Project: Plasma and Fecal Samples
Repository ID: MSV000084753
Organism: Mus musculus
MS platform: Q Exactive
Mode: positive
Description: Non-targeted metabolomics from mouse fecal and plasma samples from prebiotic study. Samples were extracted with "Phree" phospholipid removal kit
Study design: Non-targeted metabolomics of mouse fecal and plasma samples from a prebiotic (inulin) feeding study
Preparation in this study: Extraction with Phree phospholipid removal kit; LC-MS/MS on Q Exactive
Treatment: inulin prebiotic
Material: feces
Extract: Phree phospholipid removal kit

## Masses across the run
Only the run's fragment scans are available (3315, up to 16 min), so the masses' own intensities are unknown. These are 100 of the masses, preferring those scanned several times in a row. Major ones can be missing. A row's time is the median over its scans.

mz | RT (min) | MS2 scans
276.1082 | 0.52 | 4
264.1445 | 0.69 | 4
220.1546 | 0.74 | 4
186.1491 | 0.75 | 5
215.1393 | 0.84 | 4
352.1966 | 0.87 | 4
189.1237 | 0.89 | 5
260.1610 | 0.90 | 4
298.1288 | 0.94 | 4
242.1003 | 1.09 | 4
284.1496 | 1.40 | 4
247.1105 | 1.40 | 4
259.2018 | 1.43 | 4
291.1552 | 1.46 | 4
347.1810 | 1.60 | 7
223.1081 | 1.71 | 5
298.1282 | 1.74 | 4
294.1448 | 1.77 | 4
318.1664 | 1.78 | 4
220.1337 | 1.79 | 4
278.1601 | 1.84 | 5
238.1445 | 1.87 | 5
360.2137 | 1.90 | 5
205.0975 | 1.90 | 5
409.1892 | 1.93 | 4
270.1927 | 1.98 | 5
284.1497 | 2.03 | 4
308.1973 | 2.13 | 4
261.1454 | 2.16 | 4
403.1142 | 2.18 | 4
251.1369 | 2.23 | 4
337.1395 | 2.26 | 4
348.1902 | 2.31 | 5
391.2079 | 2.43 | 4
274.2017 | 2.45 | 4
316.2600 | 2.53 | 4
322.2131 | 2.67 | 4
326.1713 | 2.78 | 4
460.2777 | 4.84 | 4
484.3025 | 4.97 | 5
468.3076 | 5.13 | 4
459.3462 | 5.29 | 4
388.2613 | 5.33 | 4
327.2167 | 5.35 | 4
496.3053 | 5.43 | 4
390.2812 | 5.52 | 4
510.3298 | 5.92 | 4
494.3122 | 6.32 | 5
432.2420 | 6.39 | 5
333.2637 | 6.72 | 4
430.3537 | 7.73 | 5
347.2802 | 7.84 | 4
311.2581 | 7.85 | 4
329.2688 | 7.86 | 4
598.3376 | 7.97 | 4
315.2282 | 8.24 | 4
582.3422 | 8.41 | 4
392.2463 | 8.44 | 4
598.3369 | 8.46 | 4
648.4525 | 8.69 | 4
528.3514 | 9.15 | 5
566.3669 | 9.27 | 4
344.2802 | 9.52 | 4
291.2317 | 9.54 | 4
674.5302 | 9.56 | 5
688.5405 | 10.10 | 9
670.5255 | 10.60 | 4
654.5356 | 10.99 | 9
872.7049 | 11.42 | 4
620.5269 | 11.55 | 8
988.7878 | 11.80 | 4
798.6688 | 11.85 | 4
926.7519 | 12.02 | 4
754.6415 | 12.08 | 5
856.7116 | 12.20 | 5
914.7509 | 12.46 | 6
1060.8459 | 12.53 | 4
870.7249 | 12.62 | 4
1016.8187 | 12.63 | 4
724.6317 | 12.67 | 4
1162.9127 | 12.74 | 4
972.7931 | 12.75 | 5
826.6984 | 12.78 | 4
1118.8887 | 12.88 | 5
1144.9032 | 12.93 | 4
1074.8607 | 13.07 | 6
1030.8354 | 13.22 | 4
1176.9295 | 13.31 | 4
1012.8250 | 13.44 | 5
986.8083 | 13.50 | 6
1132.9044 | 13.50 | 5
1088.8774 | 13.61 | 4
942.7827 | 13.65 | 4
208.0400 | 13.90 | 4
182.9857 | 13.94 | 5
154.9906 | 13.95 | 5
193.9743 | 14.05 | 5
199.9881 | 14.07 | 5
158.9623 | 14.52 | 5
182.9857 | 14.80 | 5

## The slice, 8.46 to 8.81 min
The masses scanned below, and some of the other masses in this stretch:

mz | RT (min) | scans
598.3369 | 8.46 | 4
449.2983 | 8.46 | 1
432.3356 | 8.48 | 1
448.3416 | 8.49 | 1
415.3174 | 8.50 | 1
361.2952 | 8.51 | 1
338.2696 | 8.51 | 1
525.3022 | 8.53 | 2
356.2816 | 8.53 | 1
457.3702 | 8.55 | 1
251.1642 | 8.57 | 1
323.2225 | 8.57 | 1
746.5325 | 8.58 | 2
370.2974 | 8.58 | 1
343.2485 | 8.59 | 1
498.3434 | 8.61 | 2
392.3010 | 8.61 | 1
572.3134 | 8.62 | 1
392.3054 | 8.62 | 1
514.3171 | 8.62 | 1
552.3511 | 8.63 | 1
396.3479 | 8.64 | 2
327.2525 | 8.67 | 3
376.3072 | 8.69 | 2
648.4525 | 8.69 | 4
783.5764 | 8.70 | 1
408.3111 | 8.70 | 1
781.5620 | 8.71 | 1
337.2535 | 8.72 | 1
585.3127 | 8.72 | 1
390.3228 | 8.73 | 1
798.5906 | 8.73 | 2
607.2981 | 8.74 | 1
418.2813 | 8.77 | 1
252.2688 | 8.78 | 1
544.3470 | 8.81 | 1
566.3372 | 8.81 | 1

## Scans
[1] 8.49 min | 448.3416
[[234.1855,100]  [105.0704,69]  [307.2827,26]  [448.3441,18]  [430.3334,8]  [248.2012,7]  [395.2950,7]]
Formula only (level 4): ion C27H46NO4+; adduct uncertain.
Peak assignments: 448.3441 precursor; 430.3334 C27H44NO3+ (H2O lost); 395.2950 C27H39O2+ (2 H2O + NH3 lost); 248.2012 C16H26NO+; 234.1855 C15H24NO+; 105.0704 C8H9+

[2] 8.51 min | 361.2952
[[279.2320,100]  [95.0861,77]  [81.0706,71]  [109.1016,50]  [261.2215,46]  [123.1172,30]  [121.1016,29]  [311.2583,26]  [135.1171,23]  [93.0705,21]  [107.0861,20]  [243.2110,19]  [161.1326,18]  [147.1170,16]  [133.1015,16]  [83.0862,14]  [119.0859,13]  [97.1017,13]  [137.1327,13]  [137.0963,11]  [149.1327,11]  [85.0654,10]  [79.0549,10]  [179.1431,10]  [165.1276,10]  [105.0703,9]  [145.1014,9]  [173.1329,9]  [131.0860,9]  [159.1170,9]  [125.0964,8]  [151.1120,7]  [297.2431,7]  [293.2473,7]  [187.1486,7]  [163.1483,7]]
C20H41O5+; most likely C20H40O5 as [M+H]+. No structure assigned. Likely class: Fatty Acyls.
Peak assignments: 311.2583 C19H35O3+; 297.2431 C18H33O3+; 293.2473 C19H33O2+; 279.2320 C18H31O2+; 261.2215 C18H29O+; 243.2110 C18H27+; 187.1486 C14H19+; 179.1431 C12H19O+; 173.1329 C13H17+; 165.1276 C11H17O+; 163.1483 C12H19+; 161.1326 C12H17+; 159.1170 C12H15+; 151.1120 C10H15O+; 149.1327 C11H17+; 147.1170 C11H15+; 145.1014 C11H13+; 137.1327 C10H17+; 137.0963 C9H13O+; 135.1171 C10H15+; 133.1015 C10H13+; 131.0860 C10H11+; 125.0964 C8H13O+; 123.1172 C9H15+; 121.1016 C9H13+; 119.0859 C9H11+; 109.1016 C8H13+; 107.0861 C8H11+; 105.0703 C8H9+; 97.1017 C7H13+; 95.0861 C7H11+; 93.0705 C7H9+; 85.0654 C5H9O+; 83.0862 C6H11+; 81.0706 C6H9+; 79.0549 C6H7+

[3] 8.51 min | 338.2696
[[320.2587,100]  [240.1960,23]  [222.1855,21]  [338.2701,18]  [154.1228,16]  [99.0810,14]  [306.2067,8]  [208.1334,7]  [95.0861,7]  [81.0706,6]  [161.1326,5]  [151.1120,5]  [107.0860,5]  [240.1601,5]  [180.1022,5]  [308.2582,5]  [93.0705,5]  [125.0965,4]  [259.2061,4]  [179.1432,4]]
The ion is C20H36NO3+.
Peak assignments: 338.2701 precursor; 320.2587 C20H34NO2+ (H2O lost); 308.2582 C19H34NO2+ (CH2O lost); 259.2061 C18H27O+; 240.1960 C14H26NO2+ (C6H10O lost); 240.1601 C13H22NO3+ (C7H14 lost); 222.1855 C14H24NO+; 208.1334 C12H18NO2+; 180.1022 C10H14NO2+; 179.1432 C12H19O+; 161.1326 C12H17+; 154.1228 C9H16NO+; 151.1120 C10H15O+; 125.0965 C8H13O+; 107.0860 C8H11+; 99.0810 C6H11O+; 95.0861 C7H11+; 93.0705 C7H9+; 81.0706 C6H9+

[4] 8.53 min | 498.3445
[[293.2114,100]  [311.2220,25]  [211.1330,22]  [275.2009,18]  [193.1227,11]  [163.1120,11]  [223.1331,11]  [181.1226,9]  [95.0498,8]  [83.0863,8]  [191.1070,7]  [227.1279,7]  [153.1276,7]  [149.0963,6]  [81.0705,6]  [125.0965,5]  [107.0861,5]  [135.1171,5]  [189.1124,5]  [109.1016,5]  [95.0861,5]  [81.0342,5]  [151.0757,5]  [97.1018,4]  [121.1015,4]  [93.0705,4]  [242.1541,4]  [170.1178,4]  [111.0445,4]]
Best ion formula, uncertain: C27H48NO7+. A better scan would help confirm this.
Peak assignments: 311.2220 C18H31O4+; 293.2114 C18H29O3+; 275.2009 C18H27O2+; 242.1541 C16H20NO+; 227.1279 C12H19O4+; 223.1331 C13H19O3+; 211.1330 C12H19O3+; 193.1227 C12H17O2+; 191.1070 C12H15O2+; 189.1124 C9H17O4+; 181.1226 C11H17O2+; 170.1178 C9H16NO2+; 163.1120 C11H15O+; 153.1276 C10H17O+; 151.0757 C9H11O2+; 149.0963 C10H13O+; 135.1171 C10H15+; 125.0965 C8H13O+; 121.1015 C9H13+; 111.0445 C6H7O2+; 109.1016 C8H13+; 107.0861 C8H11+; 97.1018 C7H13+; 95.0861 C7H11+; 95.0498 C6H7O+; 93.0705 C7H9+; 83.0863 C6H11+; 81.0705 C6H9+; 81.0342 C5H5O+

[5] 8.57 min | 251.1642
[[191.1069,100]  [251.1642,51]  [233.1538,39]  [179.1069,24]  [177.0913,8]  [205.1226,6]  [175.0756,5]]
C15H23O3+; most likely C15H22O3 as [M+H]+. No structure assigned.
Peak assignments: 251.1642 precursor; 233.1538 C15H21O2+ (H2O lost); 205.1226 C13H17O2+ (C2H6O lost); 191.1069 C12H15O2+ (C3H8O lost); 179.1069 C11H15O2+ (C4H8O lost); 177.0913 C11H13O2+ (C4H10O lost)

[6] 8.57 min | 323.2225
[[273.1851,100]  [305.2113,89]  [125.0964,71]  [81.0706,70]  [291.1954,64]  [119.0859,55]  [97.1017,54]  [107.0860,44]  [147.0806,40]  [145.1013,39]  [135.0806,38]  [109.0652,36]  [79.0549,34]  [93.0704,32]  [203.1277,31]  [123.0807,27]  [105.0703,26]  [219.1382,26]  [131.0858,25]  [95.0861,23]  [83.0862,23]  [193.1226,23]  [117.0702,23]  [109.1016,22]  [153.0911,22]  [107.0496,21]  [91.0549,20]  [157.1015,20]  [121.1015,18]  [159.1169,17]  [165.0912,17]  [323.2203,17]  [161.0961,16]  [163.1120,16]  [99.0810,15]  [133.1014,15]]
The ion is C19H31O4+.
Peak assignments: 323.2203 precursor; 305.2113 C19H29O3+ (H2O lost); 291.1954 C18H27O3+ (CH4O lost); 273.1851 C18H25O2+; 219.1382 C14H19O2+; 203.1277 C10H19O4+; 193.1226 C12H17O2+; 165.0912 C10H13O2+; 163.1120 C11H15O+; 161.0961 C11H13O+; 159.1169 C12H15+; 157.1015 C12H13+; 153.0911 C9H13O2+; 147.0806 C10H11O+; 145.1013 C11H13+; 135.0806 C9H11O+; 133.1014 C10H13+; 131.0858 C10H11+; 125.0964 C8H13O+; 123.0807 C8H11O+; 121.1015 C9H13+; 119.0859 C9H11+; 117.0702 C9H9+; 109.1016 C8H13+; 109.0652 C7H9O+; 107.0860 C8H11+; 107.0496 C7H7O+; 105.0703 C8H9+; 99.0810 C6H11O+; 97.1017 C7H13+; 95.0861 C7H11+; 93.0704 C7H9+; 91.0549 C7H7+; 83.0862 C6H11+; 81.0706 C6H9+; 79.0549 C6H7+

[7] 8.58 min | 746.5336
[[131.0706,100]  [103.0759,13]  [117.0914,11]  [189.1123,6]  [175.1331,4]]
Ranked ion formulas (unconfirmed): C40H77NO9P+, score 0.81. Top candidate: [M+H]+ of C40H76NO9P. If C40H77NO9P+: fragment formulas: 189.1123 C9H17O4+, 175.1331 C9H19O3+, 131.0706 C6H11O3+, 117.0914 C6H13O2+, 103.0759 C5H11O2+. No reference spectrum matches.

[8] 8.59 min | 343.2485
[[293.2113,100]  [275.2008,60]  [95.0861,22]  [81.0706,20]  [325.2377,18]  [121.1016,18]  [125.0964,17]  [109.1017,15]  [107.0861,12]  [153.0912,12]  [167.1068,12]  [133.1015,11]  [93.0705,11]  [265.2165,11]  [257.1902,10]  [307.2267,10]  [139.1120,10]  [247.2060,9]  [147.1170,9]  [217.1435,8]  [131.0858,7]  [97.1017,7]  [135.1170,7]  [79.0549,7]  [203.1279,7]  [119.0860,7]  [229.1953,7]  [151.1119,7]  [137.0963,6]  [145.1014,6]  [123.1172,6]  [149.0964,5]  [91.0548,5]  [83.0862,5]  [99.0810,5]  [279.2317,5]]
C19H35O5+; most likely C19H34O5 as [M+H]+. No structure assigned.
Candidates for C19H34O5 [M+H]+, with the chance of each: 13-Hydroxy-9-methoxy-10-oxo-11-octadecenoic acid, CCCCCC(O)C=CC(=O)C(CCCCCCCC(=O)O)OC (9%); other (91%)
Peak assignments: 325.2377 C19H33O4+ (H2O lost); 307.2267 C19H31O3+ (2 H2O lost); 293.2113 C18H29O3+; 279.2317 C18H31O2+ (CH2O2 + H2O lost); 275.2008 C18H27O2+; 265.2165 C17H29O2+ (C2H6O3 lost); 257.1902 C18H25O+; 247.2060 C17H27O+; 229.1953 C17H25+; 217.1435 C11H21O4+; 203.1279 C10H19O4+; 167.1068 C10H15O2+; 153.0912 C9H13O2+; 151.1119 C10H15O+; 149.0964 C10H13O+; 147.1170 C11H15+; 145.1014 C11H13+; 139.1120 C9H15O+; 137.0963 C9H13O+; 135.1170 C10H15+; 133.1015 C10H13+; 131.0858 C10H11+; 125.0964 C8H13O+; 123.1172 C9H15+; 121.1016 C9H13+; 119.0860 C9H11+; 109.1017 C8H13+; 107.0861 C8H11+; 99.0810 C6H11O+; 97.1017 C7H13+; 95.0861 C7H11+; 93.0705 C7H9+; 91.0548 C7H7+; 83.0862 C6H11+; 81.0706 C6H9+; 79.0549 C6H7+

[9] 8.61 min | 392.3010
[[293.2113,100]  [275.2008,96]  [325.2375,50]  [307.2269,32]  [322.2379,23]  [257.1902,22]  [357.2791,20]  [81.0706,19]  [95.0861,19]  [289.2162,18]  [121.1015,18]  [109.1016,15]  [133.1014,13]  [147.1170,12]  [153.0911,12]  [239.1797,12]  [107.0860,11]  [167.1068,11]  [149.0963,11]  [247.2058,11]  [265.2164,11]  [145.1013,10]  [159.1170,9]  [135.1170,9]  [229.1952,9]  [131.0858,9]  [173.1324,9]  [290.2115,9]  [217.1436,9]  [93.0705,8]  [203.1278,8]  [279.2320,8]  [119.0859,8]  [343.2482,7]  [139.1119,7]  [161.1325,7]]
The ion is C20H42NO6+. Likely class: Fatty Acyls.
Peak assignments: 343.2482 C19H35O5+; 325.2375 C19H33O4+; 322.2379 C19H32NO3+; 307.2269 C19H31O3+; 293.2113 C18H29O3+; 290.2115 C18H28NO2+; 289.2162 C19H29O2+; 279.2320 C18H31O2+; 275.2008 C18H27O2+; 265.2164 C17H29O2+; 247.2058 C17H27O+; 229.1952 C17H25+; 217.1436 C11H21O4+; 203.1278 C10H19O4+; 173.1324 C13H17+; 167.1068 C10H15O2+; 161.1325 C12H17+; 159.1170 C12H15+; 153.0911 C9H13O2+; 149.0963 C10H13O+; 147.1170 C11H15+; 145.1013 C11H13+; 139.1119 C9H15O+; 135.1170 C10H15+; 133.1014 C10H13+; 131.0858 C10H11+; 121.1015 C9H13+; 119.0859 C9H11+; 109.1016 C8H13+; 107.0860 C8H11+; 95.0861 C7H11+; 93.0705 C7H9+; 81.0706 C6H9+

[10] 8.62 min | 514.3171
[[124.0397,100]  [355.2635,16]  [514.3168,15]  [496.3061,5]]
The ion is C30H44NO6+. Likely class: Steroids and steroid derivatives.
Peak assignments: 514.3168 precursor; 496.3061 C30H42NO5+ (H2O lost); 355.2635 C24H35O2+; 124.0397 C6H6NO2+

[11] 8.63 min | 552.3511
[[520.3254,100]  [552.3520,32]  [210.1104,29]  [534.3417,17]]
C28H51NNaO8+; most likely C28H51NO8 as [M+Na]+. No structure assigned.
Peak assignments: 552.3520 precursor; 534.3417 C28H49NNaO7+ (H2O lost); 520.3254 C27H47NNaO7+ (CH4O lost); 210.1104 C9H17NNaO3+

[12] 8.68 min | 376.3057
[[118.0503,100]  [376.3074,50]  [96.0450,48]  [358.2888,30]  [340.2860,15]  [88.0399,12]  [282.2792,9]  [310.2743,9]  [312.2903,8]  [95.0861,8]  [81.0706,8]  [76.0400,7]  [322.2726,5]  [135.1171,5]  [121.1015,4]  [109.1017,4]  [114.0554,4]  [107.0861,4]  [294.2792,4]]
C20H42NO5+; most likely C20H41NO5 as [M+H]+. No structure assigned.
Candidates for C20H41NO5 [M+H]+, with the chance of each: CCCCCCCCCCCCCCC(O)C(O)C(CO)NCC(=O)O (in silico) (15%); other (85%)
Peak assignments: 376.3074 precursor; 340.2860 C20H38NO3+ (2 H2O lost); 312.2903 C19H38NO2+ (CH2O2 + H2O lost); 310.2743 C19H36NO2+; 294.2792 C19H36NO+; 282.2792 C18H36NO+ (C2H6O4 lost); 135.1171 C10H15+; 121.1015 C9H13+; 118.0503 C4H8NO3+; 114.0554 C5H8NO2+; 109.1017 C8H13+; 107.0861 C8H11+; 96.0450 C5H6NO+; 95.0861 C7H11+; 88.0399 C3H6NO2+; 81.0706 C6H9+; 76.0400 C2H6NO2+

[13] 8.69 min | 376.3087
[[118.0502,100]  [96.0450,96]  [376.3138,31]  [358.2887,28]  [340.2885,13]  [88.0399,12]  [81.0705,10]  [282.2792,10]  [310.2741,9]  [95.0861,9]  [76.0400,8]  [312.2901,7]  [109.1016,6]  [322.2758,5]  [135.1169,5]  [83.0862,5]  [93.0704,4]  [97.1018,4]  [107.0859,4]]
Neutral losses: 2 H2O to 340.2885. By mass alone: 118.0502 C4H8NO3+, 109.1016 C8H13+, 96.0450 C5H6NO+, 95.0861 C7H11+, 88.0399 C3H6NO2+, 81.0705 C6H9+, 76.0400 C2H6NO2+. No formula scored well. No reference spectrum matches.

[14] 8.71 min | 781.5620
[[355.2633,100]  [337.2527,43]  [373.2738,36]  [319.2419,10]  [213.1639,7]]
The ion is C48H77O8+. Likely class: Steroids and steroid derivatives.
Peak assignments: 373.2738 C24H37O3+; 355.2633 C24H35O2+; 337.2527 C24H33O+; 319.2419 C24H31+; 213.1639 C16H21+

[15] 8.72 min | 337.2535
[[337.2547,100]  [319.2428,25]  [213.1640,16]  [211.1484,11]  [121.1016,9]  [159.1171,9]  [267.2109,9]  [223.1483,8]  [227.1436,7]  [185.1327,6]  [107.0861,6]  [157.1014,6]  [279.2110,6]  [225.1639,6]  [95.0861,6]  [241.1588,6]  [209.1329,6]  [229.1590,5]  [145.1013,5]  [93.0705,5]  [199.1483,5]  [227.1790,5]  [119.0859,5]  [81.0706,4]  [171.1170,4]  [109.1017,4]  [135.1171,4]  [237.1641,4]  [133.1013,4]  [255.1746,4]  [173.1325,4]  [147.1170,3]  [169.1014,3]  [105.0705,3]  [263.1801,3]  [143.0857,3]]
The ion is C24H33O+.
Peak assignments: 337.2547 precursor; 319.2428 C24H31+ (H2O lost); 279.2110 C21H27+ (C3H6O lost); 267.2109 C20H27+ (C4H6O lost); 263.1801 C20H23+ (C4H10O lost); 255.1746 C18H23O+ (C6H10 lost); 241.1588 C17H21O+ (C7H12 lost); 237.1641 C18H21+; 229.1590 C16H21O+; 227.1790 C17H23+; 227.1436 C16H19O+; 225.1639 C17H21+; 223.1483 C17H19+; 213.1640 C16H21+; 211.1484 C16H19+; 209.1329 C16H17+; 199.1483 C15H19+; 185.1327 C14H17+; 173.1325 C13H17+; 171.1170 C13H15+; 169.1014 C13H13+; 159.1171 C12H15+; 157.1014 C12H13+; 147.1170 C11H15+; 145.1013 C11H13+; 143.0857 C11H11+; 135.1171 C10H15+; 133.1013 C10H13+; 121.1016 C9H13+; 119.0859 C9H11+; 109.1017 C8H13+; 107.0861 C8H11+; 105.0705 C8H9+; 95.0861 C7H11+; 93.0705 C7H9+; 81.0706 C6H9+

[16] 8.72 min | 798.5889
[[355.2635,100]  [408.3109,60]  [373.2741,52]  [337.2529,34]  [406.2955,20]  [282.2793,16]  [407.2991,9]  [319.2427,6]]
[2M+NH4]+ of C24H38O4; a weak lead is 7alpha-hydroxy-3-oxo-5beta-cholan-24-oate, CC(CCC(=O)O)C1CCC2C3C(O)CC4CC(=O)CCC4(C)C3CCC12C or something close to it. Likely class: Steroids and steroid derivatives. This ion alone may not settle the call.
Peak assignments: 408.3109 C24H42NO4+; 406.2955 C24H40NO4+; 373.2741 C24H37O3+; 355.2635 C24H35O2+; 337.2529 C24H33O+; 319.2427 C24H31+; 282.2793 C18H36NO+

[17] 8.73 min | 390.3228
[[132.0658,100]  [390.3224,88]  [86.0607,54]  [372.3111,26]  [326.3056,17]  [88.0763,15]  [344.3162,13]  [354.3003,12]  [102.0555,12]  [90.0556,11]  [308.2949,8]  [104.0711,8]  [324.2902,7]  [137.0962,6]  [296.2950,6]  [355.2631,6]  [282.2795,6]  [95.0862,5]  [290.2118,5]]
C21H44NO5+; most likely C21H43NO5 as [M+H]+. No structure assigned.
Candidates for C21H43NO5 [M+H]+, with the chance of each: CCCCCCCCCCCCCCC(O)C(O)C(CO)NC(C)C(=O)O (in silico) (18%); other (82%)
Peak assignments: 390.3224 precursor; 372.3111 C21H42NO4+ (H2O lost); 354.3003 C21H40NO3+ (2 H2O lost); 344.3162 C20H42NO3+ (CH2O2 lost); 326.3056 C20H40NO2+ (CH2O2 + H2O lost); 324.2902 C20H38NO2+; 308.2949 C20H38NO+; 296.2950 C19H38NO+ (C2H6O4 lost); 282.2795 C18H36NO+; 137.0962 C9H13O+; 132.0658 C5H10NO3+; 104.0711 C4H10NO2+; 102.0555 C4H8NO2+; 95.0862 C7H11+; 90.0556 C3H8NO2+; 88.0763 C4H10NO+; 86.0607 C4H8NO+

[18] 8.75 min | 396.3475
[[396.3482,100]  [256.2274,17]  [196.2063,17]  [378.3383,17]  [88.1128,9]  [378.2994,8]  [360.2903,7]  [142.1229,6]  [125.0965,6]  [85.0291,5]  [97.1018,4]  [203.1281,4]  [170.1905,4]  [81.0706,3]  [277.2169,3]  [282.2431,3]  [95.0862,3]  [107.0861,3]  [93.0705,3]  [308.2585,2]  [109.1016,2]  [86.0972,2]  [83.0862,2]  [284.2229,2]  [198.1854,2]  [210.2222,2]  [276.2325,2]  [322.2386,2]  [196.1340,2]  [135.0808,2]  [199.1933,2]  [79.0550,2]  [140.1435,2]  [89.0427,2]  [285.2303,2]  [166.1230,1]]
Best ion formula, uncertain: C24H46NO3+.
Peak assignments: 396.3482 precursor; 378.3383 C24H44NO2+ (H2O lost); 308.2585 C19H34NO2+ (C5H12O lost); 284.2229 C16H30NO3+; 282.2431 C17H32NO2+; 256.2274 C15H30NO2+; 210.2222 C14H28N+; 198.1854 C12H24NO+; 196.2063 C13H26N+; 196.1340 C11H18NO2+; 170.1905 C11H24N+; 166.1230 C10H16NO+; 142.1229 C8H16NO+; 140.1435 C9H18N+; 135.0808 C9H11O+; 125.0965 C8H13O+; 109.1016 C8H13+; 107.0861 C8H11+; 97.1018 C7H13+; 95.0862 C7H11+; 93.0705 C7H9+; 88.1128 C5H14N+; 86.0972 C5H12N+; 85.0291 C4H5O2+; 83.0862 C6H11+; 81.0706 C6H9+; 79.0550 C6H7+

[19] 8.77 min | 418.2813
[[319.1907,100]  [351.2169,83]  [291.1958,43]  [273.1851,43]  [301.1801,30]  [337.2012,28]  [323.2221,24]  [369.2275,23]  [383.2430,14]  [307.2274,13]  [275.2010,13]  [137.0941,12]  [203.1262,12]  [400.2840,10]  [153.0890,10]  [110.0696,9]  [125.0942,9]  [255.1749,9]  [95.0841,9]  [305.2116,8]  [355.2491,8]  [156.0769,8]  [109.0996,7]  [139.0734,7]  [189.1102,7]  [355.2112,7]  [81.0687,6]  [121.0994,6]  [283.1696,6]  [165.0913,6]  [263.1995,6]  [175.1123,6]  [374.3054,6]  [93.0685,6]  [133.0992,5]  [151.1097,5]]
C21H40NO7+; most likely C21H36O7 as [M+NH4]+. No structure assigned.
Candidates for C21H36O7 [M+NH4]+, with the chance of each: COC(CC1OC(=O)CC(OC)C1C)C(C)CCC1OC(=O)C(C)C(O)C1C (6%); COC(C)(CCCCCCC(=O)O)C(C)(CCCCCC(=C=O)C(=O)O)OC (6%); other (88%)
Peak assignments: 383.2430 C21H35O6+ (H2O + NH3 lost); 369.2275 C20H33O6+; 355.2491 C20H35O5+ (CH5NO2 lost); 355.2112 C19H31O6+; 351.2169 C20H31O5+; 337.2012 C19H29O5+; 323.2221 C19H31O4+; 319.1907 C19H27O4+; 307.2274 C19H31O3+; 305.2116 C19H29O3+; 301.1801 C19H25O3+; 291.1958 C18H27O3+; 275.2010 C18H27O2+; 273.1851 C18H25O2+; 255.1749 C18H23O+; 175.1123 C12H15O+; 165.0913 C10H13O2+

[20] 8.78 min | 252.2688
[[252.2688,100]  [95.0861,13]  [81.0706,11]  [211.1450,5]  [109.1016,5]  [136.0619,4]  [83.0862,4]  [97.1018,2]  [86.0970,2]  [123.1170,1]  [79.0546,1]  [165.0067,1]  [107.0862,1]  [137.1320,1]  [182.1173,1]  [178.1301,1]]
The ion is C17H34N+.
Peak assignments: 252.2688 precursor; 137.1320 C10H17+; 123.1170 C9H15+; 109.1016 C8H13+; 107.0862 C8H11+; 97.1018 C7H13+; 95.0861 C7H11+; 86.0970 C5H12N+; 83.0862 C6H11+; 81.0706 C6H9+; 79.0546 C6H7+

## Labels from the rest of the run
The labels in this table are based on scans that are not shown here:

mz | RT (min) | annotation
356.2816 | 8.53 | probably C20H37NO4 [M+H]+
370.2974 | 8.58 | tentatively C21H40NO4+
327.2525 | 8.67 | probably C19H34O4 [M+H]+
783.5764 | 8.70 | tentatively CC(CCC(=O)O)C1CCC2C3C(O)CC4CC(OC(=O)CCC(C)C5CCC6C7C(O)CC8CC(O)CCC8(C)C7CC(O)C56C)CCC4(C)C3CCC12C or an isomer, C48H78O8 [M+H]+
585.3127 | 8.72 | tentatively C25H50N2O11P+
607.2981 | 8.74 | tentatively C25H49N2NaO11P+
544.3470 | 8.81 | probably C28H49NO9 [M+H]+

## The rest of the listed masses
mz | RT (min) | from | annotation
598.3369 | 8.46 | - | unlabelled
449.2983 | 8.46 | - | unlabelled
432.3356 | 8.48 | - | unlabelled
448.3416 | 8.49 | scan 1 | C27H46NO4+
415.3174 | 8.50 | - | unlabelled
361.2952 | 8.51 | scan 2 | probably C20H40O5 [M+H]+
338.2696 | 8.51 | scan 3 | C20H36NO3+
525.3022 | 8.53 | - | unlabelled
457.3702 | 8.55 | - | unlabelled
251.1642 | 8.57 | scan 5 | probably C15H22O3 [M+H]+
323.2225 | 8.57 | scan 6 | C19H31O4+
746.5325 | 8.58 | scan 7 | unlabelled
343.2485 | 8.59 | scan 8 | probably C19H34O5 [M+H]+
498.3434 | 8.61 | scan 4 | tentatively C27H48NO7+
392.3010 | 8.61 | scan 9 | C20H42NO6+
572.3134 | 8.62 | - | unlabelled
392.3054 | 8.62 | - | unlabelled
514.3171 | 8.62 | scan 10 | C30H44NO6+
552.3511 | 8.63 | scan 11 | probably C28H51NO8 [M+Na]+
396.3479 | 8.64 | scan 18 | tentatively C24H46NO3+
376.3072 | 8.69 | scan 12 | probably C20H41NO5 [M+H]+
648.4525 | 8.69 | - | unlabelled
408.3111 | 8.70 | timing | probably [M+NH4]+ of the molecule that gives 798.5906 (tentatively 7alpha-hydroxy-3-oxo-5beta-cholan-24-oate or an isomer)
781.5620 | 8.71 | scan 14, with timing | probably [2M+H]+ of the molecule that gives 798.5906 (tentatively 7alpha-hydroxy-3-oxo-5beta-cholan-24-oate or an isomer)
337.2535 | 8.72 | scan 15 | C24H33O+
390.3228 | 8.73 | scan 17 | probably C21H43NO5 [M+H]+
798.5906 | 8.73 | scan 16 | tentatively 7alpha-hydroxy-3-oxo-5beta-cholan-24-oate or an isomer, C24H38O4 [2M+NH4]+
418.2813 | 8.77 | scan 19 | probably C21H36O7 [M+NH4]+
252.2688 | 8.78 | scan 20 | C17H34N+
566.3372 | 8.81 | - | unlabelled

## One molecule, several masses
- At 8.73 min, 3 masses probably come from one molecule, tentatively 7alpha-hydroxy-3-oxo-5beta-cholan-24-oate or an isomer (C24H38O4): 798.5906 [2M+NH4]+, 408.3111 [M+NH4]+ and 781.5620 [2M+H]+.